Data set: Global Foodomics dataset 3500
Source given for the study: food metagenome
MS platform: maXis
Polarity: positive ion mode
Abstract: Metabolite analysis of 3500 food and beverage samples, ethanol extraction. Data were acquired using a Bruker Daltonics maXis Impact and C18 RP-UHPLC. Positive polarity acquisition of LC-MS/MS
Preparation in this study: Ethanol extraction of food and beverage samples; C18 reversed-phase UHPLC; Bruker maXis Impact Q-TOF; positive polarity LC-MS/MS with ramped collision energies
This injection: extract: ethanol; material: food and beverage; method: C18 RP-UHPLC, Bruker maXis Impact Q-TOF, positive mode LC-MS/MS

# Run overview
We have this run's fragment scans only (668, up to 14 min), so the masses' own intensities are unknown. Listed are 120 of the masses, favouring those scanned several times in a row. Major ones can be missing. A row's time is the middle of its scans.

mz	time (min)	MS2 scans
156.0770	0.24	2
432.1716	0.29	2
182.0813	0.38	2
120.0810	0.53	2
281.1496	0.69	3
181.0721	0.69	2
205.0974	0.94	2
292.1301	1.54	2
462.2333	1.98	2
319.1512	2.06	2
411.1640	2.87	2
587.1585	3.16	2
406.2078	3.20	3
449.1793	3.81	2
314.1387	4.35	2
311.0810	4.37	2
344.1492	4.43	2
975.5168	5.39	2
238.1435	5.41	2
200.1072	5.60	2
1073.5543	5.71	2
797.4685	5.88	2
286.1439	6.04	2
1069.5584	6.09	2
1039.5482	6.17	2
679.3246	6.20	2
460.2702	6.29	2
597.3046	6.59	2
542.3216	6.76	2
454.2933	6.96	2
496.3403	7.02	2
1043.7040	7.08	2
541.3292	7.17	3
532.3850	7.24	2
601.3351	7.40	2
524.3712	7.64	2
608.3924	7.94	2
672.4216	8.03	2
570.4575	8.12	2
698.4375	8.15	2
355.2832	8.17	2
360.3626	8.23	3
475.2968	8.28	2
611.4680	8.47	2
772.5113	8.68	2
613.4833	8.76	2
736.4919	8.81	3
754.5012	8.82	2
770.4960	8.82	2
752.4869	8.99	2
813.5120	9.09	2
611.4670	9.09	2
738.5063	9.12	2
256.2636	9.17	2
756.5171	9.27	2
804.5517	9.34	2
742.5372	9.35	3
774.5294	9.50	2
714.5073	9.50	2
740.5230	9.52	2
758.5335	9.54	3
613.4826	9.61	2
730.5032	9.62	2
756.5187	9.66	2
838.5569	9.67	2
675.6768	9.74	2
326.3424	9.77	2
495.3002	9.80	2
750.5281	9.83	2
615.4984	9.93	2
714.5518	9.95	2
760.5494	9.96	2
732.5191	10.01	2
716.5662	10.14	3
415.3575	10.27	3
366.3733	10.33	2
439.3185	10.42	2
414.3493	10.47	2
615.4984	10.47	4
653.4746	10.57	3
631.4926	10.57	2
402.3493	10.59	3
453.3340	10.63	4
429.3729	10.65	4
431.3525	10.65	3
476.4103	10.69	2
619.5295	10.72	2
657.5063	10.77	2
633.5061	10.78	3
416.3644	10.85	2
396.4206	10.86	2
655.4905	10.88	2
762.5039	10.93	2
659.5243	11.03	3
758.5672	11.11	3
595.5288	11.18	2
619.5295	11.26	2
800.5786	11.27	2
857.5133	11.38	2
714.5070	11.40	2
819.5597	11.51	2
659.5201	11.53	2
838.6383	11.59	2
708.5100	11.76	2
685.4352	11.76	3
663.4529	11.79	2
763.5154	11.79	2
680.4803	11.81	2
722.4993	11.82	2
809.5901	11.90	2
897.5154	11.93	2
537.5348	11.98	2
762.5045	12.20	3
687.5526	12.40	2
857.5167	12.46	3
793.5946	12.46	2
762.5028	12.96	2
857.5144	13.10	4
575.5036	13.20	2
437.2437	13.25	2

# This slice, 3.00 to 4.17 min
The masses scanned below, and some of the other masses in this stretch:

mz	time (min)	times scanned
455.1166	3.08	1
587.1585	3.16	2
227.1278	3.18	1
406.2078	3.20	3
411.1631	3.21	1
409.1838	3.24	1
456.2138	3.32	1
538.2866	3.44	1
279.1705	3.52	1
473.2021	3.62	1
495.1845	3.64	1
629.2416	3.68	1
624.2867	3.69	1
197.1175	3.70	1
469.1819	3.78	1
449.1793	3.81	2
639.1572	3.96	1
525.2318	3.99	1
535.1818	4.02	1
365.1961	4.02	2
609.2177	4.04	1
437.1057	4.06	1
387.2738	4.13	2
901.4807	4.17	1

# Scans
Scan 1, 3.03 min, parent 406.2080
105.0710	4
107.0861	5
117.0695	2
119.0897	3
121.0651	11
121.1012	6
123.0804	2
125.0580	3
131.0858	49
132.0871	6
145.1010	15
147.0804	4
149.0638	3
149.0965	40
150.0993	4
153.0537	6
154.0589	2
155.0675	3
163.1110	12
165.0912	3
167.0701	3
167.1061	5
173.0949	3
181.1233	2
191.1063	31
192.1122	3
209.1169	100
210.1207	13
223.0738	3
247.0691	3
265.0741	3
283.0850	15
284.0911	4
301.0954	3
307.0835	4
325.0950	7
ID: Ion C18H32NO9+, likely [M+NH4]+ of C18H28O9; structure open.
Chance of each structure for C18H28O9 [M+NH4]+: CC=CC(CC1C(=O)CCC1CC(=O)O)OC1OC(CO)C(O)C(O)C1O (0.14); beta-Glucopyranosyl-11-hydroxyjasmonic acid, CC(C=CCC1C(=O)CCC1CC(=O)O)OC1OC(CO)C(O)C(O)C1O (0.14); O=C(O)CC1CCC(=O)C1CCC=CCOC1OC(CO)C(O)C(O)C1O (0.09); O=C(O)CC1CCC(=O)C1CC=CCCOC1C(CO)OC(O)C(O)C1O (0.05); none of these (0.58)

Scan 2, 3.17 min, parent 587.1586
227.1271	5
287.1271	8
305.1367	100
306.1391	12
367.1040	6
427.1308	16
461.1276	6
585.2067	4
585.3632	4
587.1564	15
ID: [M+Na]+ of C23H32O16; a weak lead is Cc1occc(=O)c1OC1OC(COC(=O)CC(C)(O)CC(=O)O)C(O)C(O)C1OC1OCC(O)(CO)C1O or something close to it. This scan alone may not settle the call.

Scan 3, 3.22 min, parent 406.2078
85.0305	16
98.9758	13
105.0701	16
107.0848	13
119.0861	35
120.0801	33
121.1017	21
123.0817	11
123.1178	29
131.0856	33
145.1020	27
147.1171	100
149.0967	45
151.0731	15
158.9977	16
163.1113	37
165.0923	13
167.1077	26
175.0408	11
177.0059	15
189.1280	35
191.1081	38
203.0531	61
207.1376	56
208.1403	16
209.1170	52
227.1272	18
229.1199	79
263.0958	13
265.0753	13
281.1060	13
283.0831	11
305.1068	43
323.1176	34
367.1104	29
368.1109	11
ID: Composition C18H32NO9+; not identified further.

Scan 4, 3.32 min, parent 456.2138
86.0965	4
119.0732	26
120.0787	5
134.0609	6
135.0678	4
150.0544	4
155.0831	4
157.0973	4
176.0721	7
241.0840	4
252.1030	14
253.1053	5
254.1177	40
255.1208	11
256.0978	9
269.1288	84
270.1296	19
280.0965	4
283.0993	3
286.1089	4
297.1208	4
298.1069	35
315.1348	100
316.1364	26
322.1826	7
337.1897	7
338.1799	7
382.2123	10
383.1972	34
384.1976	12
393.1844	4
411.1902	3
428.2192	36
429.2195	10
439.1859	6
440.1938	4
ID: Mass differences fit CO to 428.2192. [M+H]+ of C24H29N3O6; a weak lead is Renieramide, CC(C)CC1NC(=O)C(N)Cc2ccc(O)c(c2)Oc2ccc(cc2)CC(C(=O)O)NC1=O or something close to it.
Chance of each structure for C24H29N3O6 [M+H]+: Renieramide, CC(C)CC1NC(=O)C(N)Cc2ccc(O)c(c2)Oc2ccc(cc2)CC(C(=O)O)NC1=O (0.35); CCC(C)C1NC(=O)C(N)Cc2ccc(O)c(c2)Oc2ccc(cc2)CC(C(=O)O)NC1=O (in silico) (0.07); none of these (0.58)

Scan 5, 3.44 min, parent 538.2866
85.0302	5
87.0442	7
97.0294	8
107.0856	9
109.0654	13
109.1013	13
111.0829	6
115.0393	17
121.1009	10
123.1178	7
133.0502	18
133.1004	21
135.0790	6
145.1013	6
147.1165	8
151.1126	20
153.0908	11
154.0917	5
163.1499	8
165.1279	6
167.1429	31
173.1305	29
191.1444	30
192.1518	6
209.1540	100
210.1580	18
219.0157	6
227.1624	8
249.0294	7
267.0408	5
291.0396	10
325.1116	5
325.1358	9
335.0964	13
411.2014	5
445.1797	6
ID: Best ion formula, uncertain: C24H44NO12+.

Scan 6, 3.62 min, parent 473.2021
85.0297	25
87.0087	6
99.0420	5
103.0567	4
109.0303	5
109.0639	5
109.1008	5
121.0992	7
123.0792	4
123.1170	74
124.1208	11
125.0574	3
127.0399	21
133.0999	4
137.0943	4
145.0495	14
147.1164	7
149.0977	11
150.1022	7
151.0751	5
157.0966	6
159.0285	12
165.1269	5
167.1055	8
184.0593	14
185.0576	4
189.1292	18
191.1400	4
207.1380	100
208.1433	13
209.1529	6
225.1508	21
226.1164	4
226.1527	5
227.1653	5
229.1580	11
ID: Mass differences fit C12H20O10 to 149.0977. Composition C22H33O11+; not identified further. This scan alone may not settle the call.

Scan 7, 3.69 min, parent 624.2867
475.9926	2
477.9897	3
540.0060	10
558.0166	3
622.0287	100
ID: Composition C27H46NO15+; not identified further. Another ion of the same compound would help confirm this. Some main peaks are unassigned, so the spectrum may be mixed.

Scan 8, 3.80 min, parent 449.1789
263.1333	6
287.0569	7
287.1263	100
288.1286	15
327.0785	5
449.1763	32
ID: Mass differences fit C6H10O5 to 287.1263. Best ion formula, uncertain: C21H30NaO9+.

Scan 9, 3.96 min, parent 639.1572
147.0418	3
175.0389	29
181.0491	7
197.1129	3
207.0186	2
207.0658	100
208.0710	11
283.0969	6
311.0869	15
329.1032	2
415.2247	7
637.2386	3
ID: Ion C28H31O17+, likely [M+H]+ of C28H30O17; structure open.

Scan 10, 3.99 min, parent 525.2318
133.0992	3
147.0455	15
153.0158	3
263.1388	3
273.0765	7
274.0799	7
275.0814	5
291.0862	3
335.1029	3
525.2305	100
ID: Composition C24H38NaO11+; not identified further. Another ion of the same compound would help confirm this.

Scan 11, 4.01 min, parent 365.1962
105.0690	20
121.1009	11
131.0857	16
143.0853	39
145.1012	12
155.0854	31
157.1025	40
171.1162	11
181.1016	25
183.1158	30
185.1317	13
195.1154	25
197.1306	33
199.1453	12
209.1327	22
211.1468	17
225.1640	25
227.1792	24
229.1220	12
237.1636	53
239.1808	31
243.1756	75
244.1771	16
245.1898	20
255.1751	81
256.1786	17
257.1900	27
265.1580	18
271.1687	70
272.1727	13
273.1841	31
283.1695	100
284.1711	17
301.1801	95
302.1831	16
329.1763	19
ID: Ion C20H29O6+, likely [M+H]+ of C20H28O6; structure open.
Chance of each structure for C20H28O6 [M+H]+: gibberellin A44 diacid, C=C1CC23CC1(O)CCC2C1(CO)CCCC(C)(C(=O)O)C1C3C(=O)O (0.14); none of these (0.86)

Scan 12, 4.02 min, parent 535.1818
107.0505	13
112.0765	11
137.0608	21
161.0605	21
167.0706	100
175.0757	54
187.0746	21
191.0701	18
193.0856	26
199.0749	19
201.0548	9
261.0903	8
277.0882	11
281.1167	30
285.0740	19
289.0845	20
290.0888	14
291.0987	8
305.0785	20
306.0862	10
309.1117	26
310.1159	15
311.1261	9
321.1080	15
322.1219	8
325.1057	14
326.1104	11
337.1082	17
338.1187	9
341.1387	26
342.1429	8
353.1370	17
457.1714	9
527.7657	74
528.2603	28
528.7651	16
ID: Best ion formula, uncertain: C26H31O12+.

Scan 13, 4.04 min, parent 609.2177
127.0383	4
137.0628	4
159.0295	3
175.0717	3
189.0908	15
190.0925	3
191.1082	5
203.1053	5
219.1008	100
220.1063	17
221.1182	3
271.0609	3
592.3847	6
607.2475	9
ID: Best ion formula, uncertain: C29H37O14+.

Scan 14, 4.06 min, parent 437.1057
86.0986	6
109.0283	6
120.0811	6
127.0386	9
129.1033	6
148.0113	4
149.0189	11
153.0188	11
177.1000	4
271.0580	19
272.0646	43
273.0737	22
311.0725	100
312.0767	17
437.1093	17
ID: Composition C18H22NaO11+; not identified further. This scan alone may not settle the call.

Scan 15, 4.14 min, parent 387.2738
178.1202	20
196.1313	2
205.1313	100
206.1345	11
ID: Composition C20H36N4NaO2+; not identified further.

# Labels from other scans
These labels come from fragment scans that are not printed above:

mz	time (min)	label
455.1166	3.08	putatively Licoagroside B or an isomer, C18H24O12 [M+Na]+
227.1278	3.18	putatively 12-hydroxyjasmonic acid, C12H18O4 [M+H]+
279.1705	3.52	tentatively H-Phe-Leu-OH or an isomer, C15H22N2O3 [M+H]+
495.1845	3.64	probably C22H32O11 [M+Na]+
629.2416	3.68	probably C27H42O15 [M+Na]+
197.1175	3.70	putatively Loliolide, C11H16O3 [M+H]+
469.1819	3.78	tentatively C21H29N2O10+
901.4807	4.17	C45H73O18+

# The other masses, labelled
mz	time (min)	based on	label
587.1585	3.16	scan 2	tentatively Cc1occc(=O)c1OC1OC(COC(=O)CC(C)(O)CC(=O)O)C(O)C(O)C1OC1OCC(O)(CO)C1O or an isomer, C23H32O16 [M+Na]+
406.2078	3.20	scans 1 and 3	probably C18H28O9 [M+NH4]+
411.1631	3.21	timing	probably [M+Na]+ of the molecule that gives 406.2078 (C18H28O9)
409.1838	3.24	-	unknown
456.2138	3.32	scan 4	tentatively Renieramide or an isomer, C24H29N3O6 [M+H]+
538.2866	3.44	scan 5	tentatively C24H44NO12+
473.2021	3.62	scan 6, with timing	probably [M+H]+ of the molecule that gives 495.1845 (C22H32O11)
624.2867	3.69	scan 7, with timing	probably [M+NH4]+ of the molecule that gives 629.2416 (C27H42O15)
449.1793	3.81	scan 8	tentatively C21H30NaO9+
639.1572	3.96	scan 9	probably C28H30O17 [M+H]+
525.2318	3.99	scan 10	probably C24H38NaO11+
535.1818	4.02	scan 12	tentatively C26H31O12+
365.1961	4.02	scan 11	probably C20H28O6 [M+H]+
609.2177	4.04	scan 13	tentatively C29H37O14+
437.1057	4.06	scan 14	probably C18H22NaO11+
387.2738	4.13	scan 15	C20H36N4NaO2+

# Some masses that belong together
- At 3.20 min, 2 masses probably come from one molecule, C18H28O9: 406.2078 [M+NH4]+ and 411.1631 [M+Na]+.
- At 3.64 min, 2 masses probably come from one molecule, C22H32O11: 495.1845 [M+Na]+ and 473.2021 [M+H]+.
- At 3.68 min, 2 masses probably come from one molecule, C27H42O15: 629.2416 [M+Na]+ and 624.2867 [M+NH4]+.